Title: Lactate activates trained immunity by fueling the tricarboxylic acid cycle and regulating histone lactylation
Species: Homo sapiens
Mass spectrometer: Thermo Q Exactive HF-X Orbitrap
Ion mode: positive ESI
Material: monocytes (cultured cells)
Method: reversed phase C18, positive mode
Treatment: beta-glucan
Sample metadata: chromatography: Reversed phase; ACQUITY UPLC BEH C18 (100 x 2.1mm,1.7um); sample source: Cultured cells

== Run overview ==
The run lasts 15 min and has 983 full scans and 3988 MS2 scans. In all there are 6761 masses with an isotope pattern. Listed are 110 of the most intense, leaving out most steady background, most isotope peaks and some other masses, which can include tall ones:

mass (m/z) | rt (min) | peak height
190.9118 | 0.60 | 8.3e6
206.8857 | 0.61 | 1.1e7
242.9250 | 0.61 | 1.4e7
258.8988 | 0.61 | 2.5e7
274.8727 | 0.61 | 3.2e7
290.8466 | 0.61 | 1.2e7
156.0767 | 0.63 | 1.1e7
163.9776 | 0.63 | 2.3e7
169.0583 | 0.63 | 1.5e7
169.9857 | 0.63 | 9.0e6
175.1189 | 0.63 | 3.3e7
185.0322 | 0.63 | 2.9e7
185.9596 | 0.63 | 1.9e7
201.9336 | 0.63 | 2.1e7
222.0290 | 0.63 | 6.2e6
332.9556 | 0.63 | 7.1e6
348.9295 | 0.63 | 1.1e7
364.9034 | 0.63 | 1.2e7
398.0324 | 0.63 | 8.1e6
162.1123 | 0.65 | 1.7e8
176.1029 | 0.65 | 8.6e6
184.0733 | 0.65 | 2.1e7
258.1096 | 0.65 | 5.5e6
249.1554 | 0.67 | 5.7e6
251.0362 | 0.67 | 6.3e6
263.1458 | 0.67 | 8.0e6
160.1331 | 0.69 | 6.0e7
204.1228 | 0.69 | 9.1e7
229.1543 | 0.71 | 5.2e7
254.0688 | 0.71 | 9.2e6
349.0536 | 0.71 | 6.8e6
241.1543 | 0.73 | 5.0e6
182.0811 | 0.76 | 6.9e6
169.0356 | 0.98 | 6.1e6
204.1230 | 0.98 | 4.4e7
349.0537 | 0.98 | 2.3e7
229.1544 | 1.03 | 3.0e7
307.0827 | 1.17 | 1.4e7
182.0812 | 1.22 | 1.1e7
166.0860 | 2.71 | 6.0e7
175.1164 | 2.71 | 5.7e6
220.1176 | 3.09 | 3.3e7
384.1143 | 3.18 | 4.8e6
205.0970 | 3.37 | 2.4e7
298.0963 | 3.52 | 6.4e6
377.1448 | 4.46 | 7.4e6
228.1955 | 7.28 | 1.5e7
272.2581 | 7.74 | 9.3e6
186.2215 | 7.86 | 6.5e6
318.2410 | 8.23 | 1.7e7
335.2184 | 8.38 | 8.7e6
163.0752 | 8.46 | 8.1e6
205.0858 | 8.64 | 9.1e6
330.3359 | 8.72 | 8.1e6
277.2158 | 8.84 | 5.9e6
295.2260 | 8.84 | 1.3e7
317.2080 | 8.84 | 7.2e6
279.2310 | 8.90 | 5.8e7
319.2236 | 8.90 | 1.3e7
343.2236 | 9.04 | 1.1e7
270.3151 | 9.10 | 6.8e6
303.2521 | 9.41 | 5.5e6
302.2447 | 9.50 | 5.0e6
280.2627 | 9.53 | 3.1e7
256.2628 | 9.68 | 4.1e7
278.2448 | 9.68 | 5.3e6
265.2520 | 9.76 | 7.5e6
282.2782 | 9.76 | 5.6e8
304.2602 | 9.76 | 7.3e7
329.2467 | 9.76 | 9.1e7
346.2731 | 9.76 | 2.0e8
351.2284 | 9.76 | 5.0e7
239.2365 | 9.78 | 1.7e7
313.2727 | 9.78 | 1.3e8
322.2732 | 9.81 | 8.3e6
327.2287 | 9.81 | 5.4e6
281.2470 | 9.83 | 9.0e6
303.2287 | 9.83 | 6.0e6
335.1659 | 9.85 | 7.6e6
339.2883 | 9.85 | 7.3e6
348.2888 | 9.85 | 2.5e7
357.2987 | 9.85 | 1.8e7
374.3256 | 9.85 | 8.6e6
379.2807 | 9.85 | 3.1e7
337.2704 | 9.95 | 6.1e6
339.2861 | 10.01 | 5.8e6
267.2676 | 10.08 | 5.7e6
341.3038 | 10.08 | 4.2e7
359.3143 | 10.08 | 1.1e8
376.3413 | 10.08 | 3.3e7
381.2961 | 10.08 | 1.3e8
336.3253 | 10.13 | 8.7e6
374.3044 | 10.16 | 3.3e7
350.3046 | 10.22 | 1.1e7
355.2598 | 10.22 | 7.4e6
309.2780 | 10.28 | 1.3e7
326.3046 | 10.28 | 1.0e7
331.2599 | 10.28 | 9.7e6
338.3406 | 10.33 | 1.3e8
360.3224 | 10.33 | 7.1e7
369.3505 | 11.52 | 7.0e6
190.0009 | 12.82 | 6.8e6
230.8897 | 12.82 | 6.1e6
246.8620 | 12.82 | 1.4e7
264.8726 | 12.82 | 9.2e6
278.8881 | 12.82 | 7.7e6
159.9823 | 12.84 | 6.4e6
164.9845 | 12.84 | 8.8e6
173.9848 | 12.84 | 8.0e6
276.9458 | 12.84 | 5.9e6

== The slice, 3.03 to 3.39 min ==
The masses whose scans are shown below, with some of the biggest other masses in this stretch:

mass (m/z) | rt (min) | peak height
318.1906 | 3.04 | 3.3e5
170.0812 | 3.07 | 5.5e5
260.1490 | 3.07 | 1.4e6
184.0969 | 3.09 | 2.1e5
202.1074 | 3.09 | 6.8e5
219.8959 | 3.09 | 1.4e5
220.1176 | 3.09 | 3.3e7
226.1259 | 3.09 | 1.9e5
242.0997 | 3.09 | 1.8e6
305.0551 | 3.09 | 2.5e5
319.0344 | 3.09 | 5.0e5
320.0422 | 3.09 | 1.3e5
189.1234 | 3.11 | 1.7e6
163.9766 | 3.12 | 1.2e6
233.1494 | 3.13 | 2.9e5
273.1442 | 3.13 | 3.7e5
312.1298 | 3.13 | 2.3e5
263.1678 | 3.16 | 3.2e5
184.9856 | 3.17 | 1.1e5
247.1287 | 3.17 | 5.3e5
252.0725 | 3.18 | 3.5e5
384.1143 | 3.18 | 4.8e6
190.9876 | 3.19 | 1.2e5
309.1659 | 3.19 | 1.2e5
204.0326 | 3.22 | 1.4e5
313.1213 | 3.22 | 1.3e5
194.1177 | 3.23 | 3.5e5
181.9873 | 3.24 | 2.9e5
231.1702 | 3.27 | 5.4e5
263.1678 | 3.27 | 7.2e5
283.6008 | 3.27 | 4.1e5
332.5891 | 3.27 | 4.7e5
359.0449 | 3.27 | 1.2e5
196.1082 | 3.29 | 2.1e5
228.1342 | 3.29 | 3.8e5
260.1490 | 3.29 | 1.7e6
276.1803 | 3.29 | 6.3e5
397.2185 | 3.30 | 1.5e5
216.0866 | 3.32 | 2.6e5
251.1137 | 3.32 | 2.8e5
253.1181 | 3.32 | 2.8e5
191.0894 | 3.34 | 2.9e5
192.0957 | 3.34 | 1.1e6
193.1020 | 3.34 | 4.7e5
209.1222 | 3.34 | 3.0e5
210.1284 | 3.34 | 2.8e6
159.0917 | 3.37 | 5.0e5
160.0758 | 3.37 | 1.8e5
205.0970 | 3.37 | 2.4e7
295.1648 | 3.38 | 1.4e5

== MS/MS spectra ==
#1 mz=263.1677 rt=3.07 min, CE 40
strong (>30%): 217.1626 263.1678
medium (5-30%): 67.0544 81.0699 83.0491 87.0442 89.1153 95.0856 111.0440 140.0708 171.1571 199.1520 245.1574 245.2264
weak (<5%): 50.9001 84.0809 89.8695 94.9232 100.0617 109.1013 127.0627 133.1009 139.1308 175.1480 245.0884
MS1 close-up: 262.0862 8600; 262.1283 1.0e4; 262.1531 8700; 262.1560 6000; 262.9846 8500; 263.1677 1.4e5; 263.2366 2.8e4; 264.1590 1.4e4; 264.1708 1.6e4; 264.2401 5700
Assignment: Mass differences fit H2O to 245.1574, CH2O2 to 217.1626, CH2O2 + H2O to 199.1520. Small ions: 87.0442 C4H7O2+. Candidate ion formulas, none certain: C13H27O3S+, score 0.61. The first would be C13H26O3S as [M+H]+. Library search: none.

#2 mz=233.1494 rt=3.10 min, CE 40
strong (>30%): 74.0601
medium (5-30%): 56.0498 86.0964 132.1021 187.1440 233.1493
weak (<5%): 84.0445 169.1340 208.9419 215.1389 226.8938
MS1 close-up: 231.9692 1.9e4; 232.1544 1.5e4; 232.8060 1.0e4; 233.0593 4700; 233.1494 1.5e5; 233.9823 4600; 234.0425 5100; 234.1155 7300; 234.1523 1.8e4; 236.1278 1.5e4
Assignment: Mass differences fit CH2O2 to 187.1440. Likely formula C10H20N2O4 ([M+H]+, ion C10H21N2O4+). (p = 0.99)

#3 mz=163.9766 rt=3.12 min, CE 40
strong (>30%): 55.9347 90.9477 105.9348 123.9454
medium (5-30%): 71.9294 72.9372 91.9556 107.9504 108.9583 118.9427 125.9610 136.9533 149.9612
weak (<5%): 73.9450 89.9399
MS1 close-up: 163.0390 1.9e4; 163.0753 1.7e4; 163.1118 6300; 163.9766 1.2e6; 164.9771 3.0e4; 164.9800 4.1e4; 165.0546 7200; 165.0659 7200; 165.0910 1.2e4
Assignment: Reads as inorganic or metal-containing ion. (p = 0.80)

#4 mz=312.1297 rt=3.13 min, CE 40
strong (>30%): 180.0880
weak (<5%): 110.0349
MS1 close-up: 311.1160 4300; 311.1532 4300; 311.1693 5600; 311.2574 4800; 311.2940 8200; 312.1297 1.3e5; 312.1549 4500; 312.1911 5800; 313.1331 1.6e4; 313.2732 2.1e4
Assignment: Mass differences fit C5H8O4 to 180.0880. Likely N2,N2-Dimethylguanosine, CN(C)c1nc2c(ncn2C2OC(CO)C(O)C2O)c(=O)[nH]1 (C12H17N5O5, [M+H]+). (p = 0.86).
Ranked candidates for C12H17N5O5 [M+H]+: N2,N2-Dimethylguanosine, CN(C)c1nc2c(ncn2C2OC(CO)C(O)C2O)c(=O)[nH]1: 86% | not listed: 14%

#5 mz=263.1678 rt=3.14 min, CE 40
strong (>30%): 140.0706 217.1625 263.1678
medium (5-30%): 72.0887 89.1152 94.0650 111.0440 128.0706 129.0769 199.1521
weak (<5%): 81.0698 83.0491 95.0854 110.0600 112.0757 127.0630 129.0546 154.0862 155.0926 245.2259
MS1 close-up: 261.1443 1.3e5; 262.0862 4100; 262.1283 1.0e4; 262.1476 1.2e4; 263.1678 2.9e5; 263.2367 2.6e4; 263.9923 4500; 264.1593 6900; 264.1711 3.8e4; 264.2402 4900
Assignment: Mass differences fit CH2O2 to 217.1625, CH2O2 + H2O to 199.1521. Formula: undetermined. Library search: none.

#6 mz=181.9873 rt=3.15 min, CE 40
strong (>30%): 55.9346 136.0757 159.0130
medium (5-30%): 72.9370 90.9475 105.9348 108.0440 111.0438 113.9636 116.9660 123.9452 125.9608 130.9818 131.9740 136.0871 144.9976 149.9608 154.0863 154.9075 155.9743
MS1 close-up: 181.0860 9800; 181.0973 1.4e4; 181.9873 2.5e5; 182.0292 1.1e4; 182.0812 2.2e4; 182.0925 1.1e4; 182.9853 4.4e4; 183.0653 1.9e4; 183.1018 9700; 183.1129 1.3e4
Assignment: Reads as inorganic or metal-containing ion. (p = 0.80)

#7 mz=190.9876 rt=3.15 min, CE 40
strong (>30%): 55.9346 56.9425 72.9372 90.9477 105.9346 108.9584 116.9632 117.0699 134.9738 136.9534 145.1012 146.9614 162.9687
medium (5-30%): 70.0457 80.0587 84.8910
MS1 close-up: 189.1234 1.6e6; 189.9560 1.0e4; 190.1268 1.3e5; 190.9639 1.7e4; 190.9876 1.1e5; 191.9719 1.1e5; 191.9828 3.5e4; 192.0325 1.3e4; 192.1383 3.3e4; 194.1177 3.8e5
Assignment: Reads as inorganic or metal-containing ion. (p = 0.80)

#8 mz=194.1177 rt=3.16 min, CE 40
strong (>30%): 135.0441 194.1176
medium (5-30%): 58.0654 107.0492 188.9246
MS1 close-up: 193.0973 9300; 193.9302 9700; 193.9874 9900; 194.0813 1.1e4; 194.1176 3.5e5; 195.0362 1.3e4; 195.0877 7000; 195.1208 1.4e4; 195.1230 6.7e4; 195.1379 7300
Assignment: Mass differences fit C3H9N to 135.0441. Tentatively (4-carboxyphenyl)methyl-trimethylazanium, C[N+](C)(C)Cc1ccc(C(=O)O)cc1 (C11H16NO2, [M]+). (p = 0.57).
Ranked candidates for C11H16NO2 [M]+: (4-carboxyphenyl)methyl-trimethylazanium, C[N+](C)(C)Cc1ccc(C(=O)O)cc1: 57% | (3-carboxyphenyl)methyl-trimethylazanium, C[N+](C)(C)Cc1cccc(C(=O)O)c1: 6% | not listed: 37%

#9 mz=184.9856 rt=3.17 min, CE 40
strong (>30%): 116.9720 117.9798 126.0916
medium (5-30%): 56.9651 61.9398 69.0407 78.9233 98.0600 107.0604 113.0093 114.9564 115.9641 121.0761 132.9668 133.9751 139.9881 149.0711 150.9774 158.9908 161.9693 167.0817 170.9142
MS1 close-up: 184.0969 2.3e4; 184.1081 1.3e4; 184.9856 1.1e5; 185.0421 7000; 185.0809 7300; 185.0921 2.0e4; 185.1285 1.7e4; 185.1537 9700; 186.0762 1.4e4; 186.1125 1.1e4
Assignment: Reads as inorganic or metal-containing ion. (p = 0.65)

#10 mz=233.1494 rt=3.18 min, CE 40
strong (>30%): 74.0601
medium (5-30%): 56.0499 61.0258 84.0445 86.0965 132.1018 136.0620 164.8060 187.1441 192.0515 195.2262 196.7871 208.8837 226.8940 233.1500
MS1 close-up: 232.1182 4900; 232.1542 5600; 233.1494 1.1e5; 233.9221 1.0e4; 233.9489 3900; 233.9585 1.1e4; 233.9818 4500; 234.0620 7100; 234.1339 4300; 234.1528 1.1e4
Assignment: Likely formula C10H20N2O4 ([M+H]+, ion C10H21N2O4+). (p = 0.95)

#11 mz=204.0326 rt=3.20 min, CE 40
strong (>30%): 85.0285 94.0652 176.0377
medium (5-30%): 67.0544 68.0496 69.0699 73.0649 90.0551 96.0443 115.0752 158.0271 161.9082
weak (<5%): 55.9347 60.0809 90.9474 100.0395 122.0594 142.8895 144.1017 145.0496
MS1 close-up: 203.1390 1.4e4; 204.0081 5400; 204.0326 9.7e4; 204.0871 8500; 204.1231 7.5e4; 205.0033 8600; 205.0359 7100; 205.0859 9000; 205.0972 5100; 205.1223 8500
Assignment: Mass differences fit CO to 176.0377. Tentative composition C7H10NO4S+. (p = 0.86) The spectrum may be mixed.

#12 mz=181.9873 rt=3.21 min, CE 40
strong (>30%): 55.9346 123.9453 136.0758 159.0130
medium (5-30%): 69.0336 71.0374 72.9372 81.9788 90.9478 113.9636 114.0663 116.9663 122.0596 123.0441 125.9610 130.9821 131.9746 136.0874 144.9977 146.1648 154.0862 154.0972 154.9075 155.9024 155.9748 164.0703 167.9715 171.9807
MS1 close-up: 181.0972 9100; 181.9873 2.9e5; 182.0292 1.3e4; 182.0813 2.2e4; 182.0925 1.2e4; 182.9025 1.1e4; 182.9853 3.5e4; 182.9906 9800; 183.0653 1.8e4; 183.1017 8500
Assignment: Reads as inorganic or metal-containing ion. (p = 0.80)

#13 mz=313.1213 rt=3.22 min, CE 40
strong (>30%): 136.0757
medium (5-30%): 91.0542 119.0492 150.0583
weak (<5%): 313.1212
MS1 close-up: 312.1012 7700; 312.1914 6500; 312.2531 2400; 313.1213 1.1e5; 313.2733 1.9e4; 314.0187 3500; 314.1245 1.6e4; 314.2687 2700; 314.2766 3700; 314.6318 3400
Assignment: Likely Tyr-Met, CSCCC(NC(=O)C(N)Cc1ccc(O)cc1)C(=O)O or a close isomer (C14H20N2O4S, [M+H]+). (p = 0.70) Likely class: Carboxylic acids and derivatives.

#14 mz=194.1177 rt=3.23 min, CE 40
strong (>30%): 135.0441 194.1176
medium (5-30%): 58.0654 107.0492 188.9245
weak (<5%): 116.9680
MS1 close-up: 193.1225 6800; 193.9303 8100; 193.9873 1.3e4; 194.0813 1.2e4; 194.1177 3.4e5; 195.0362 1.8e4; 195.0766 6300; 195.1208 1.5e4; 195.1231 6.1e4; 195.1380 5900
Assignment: Mass differences fit C3H9N to 135.0441. Tentatively (4-carboxyphenyl)methyl-trimethylazanium, C[N+](C)(C)Cc1ccc(C(=O)O)cc1 (C11H16NO2, [M]+). (p = 0.57).
Ranked candidates for C11H16NO2 [M]+: (4-carboxyphenyl)methyl-trimethylazanium, C[N+](C)(C)Cc1ccc(C(=O)O)cc1: 57% | (3-carboxyphenyl)methyl-trimethylazanium, C[N+](C)(C)Cc1cccc(C(=O)O)c1: 6% | not listed: 37%

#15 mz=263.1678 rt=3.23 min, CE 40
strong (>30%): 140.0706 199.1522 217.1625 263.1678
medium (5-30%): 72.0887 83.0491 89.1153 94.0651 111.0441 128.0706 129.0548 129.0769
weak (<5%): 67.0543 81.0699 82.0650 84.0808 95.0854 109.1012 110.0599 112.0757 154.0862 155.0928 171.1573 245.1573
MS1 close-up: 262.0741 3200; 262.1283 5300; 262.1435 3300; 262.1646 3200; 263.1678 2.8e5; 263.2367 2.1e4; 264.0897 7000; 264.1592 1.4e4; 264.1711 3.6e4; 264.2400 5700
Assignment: Mass differences fit CH2O2 to 217.1625, CH2O2 + H2O to 199.1522. Formula: undetermined. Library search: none.

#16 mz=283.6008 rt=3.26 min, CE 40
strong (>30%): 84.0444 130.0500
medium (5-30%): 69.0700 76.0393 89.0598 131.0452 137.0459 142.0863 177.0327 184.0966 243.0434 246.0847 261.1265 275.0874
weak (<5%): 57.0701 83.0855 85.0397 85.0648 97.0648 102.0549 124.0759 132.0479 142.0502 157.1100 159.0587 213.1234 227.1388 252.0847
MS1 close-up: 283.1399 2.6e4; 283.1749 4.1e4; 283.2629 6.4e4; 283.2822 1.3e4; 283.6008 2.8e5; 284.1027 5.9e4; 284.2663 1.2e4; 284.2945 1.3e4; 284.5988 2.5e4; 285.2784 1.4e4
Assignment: Reads as multiply charged ion. This ion alone may not settle the call. (p = 0.90) The spectrum may be mixed.

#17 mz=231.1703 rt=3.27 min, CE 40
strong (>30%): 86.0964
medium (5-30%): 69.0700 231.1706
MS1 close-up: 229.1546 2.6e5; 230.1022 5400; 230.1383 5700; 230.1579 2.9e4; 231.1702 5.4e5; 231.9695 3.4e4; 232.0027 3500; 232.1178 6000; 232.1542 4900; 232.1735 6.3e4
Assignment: [M+H]+ of C11H22N2O3; a weak lead is H-Ile-Val-OH, CCC(C)C(N)C(=O)NC(C(=O)O)C(C)C or something close to it. (p = 0.52)

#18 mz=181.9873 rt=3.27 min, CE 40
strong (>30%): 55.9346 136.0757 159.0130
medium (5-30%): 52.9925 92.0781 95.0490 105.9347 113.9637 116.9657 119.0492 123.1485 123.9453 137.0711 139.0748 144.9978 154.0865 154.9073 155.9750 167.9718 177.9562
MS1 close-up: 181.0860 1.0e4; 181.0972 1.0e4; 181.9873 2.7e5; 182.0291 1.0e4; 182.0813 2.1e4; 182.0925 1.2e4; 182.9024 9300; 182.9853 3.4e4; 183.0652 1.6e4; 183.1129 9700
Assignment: Reads as inorganic or metal-containing ion. (p = 0.80)

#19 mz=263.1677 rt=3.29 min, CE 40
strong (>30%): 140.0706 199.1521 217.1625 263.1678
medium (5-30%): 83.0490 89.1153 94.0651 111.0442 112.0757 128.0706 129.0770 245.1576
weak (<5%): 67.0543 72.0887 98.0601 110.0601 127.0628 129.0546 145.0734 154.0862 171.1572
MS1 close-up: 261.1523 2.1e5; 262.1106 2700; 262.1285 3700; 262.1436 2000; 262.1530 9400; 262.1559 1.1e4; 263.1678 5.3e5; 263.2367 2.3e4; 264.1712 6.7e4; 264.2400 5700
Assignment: Mass differences fit CH2O2 to 217.1625, CH2O2 + H2O to 199.1521. Formula: undetermined. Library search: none.

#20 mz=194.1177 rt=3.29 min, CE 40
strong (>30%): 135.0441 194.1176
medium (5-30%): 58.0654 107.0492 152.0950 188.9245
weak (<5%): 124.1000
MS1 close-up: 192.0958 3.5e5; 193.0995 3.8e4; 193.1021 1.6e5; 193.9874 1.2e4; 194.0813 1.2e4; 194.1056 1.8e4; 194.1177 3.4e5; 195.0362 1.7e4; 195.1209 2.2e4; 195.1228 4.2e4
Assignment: Mass differences fit C3H9N to 135.0441. Tentatively (4-carboxyphenyl)methyl-trimethylazanium, C[N+](C)(C)Cc1ccc(C(=O)O)cc1 (C11H16NO2, [M]+). (p = 0.56).
Ranked candidates for C11H16NO2 [M]+: (4-carboxyphenyl)methyl-trimethylazanium, C[N+](C)(C)Cc1ccc(C(=O)O)cc1: 56% | (3-carboxyphenyl)methyl-trimethylazanium, C[N+](C)(C)Cc1cccc(C(=O)O)c1: 6% | not listed: 38%

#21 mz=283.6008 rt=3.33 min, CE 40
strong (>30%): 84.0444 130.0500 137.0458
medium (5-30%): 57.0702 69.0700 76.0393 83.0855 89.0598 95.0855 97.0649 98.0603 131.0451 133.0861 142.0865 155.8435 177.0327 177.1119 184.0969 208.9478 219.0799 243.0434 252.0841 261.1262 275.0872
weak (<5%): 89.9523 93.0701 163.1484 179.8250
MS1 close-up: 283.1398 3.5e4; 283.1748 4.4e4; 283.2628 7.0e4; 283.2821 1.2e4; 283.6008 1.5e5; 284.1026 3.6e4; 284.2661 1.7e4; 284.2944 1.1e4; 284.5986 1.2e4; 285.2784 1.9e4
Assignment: Reads as multiply charged ion. This ion alone may not settle the call. (p = 0.90) The spectrum may be mixed.

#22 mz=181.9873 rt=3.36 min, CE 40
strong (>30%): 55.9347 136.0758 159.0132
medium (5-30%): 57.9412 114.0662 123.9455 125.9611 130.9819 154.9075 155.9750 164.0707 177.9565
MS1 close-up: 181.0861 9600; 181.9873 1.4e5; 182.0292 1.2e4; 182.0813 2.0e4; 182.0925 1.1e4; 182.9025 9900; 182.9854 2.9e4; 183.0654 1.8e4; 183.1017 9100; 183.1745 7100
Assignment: Reads as inorganic or metal-containing ion. (p = 0.80)

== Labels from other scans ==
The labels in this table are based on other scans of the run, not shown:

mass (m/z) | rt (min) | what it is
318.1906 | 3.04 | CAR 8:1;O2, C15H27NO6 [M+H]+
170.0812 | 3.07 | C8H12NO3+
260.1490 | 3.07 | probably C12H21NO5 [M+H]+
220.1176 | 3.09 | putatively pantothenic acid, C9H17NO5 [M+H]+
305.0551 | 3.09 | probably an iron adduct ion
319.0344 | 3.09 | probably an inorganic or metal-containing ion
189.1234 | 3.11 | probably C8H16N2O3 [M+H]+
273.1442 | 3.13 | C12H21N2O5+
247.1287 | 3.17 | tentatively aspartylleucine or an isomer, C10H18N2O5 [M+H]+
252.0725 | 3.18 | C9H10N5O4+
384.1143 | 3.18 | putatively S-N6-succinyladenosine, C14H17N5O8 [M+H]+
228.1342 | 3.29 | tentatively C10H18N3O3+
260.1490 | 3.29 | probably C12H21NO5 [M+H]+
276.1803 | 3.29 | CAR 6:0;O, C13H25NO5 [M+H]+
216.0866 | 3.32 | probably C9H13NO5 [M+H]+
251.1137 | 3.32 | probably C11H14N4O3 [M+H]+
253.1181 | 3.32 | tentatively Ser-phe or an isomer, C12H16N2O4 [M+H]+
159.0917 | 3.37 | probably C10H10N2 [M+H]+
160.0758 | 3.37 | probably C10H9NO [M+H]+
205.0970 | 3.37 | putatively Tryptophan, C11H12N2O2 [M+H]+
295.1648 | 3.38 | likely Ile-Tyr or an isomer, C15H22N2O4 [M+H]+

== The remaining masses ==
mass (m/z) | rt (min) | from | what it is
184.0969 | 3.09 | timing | probably [M+H-2H2O]+ of the molecule that gives 220.1176 (putatively pantothenic acid)
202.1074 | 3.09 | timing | probably [M+H-H2O]+ of the molecule that gives 220.1176 (putatively pantothenic acid)
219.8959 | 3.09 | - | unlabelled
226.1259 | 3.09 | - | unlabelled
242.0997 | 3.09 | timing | probably [M+Na]+ of the molecule that gives 220.1176 (putatively pantothenic acid)
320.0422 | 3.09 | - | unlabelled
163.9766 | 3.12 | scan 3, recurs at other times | probably an inorganic or metal-containing ion (perhaps background, or a peak's tail)
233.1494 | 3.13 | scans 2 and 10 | probably C10H20N2O4 [M+H]+
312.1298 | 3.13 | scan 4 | likely N2,N2-Dimethylguanosine, C12H17N5O5 [M+H]+
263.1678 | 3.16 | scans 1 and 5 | unlabelled
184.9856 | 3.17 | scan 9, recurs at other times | probably an inorganic or metal-containing ion (perhaps background, or a peak's tail)
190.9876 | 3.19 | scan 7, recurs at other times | probably an inorganic or metal-containing ion (perhaps background, or a peak's tail)
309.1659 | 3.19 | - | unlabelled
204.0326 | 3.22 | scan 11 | tentatively C7H10NO4S+ (the spectrum may be mixed)
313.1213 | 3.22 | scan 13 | likely Tyr-Met or an isomer, C14H20N2O4S [M+H]+
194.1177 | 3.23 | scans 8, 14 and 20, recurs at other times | tentatively (4-carboxyphenyl)methyl-trimethylazanium, C11H16NO2 [M]+, usually a lab contaminant (perhaps background, or a peak's tail)
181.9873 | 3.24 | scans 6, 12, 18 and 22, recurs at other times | probably an inorganic or metal-containing ion (perhaps background, or a peak's tail)
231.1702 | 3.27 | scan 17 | tentatively H-Ile-Val-OH or an isomer, C11H22N2O3 [M+H]+
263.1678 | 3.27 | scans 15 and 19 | unlabelled
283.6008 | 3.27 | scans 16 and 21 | probably a multiply charged ion
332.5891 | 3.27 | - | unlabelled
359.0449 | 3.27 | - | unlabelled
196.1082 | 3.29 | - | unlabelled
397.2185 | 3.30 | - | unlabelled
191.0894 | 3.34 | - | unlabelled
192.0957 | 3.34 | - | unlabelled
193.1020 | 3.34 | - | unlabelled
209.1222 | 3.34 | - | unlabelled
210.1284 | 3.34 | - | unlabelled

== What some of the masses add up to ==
- At 3.09 min, 4 masses probably come from one molecule, putatively pantothenic acid (C9H17NO5): 220.1176 [M+H]+, 242.0997 [M+Na]+, 202.1074 [M+H-H2O]+ and 184.0969 [M+H-2H2O]+.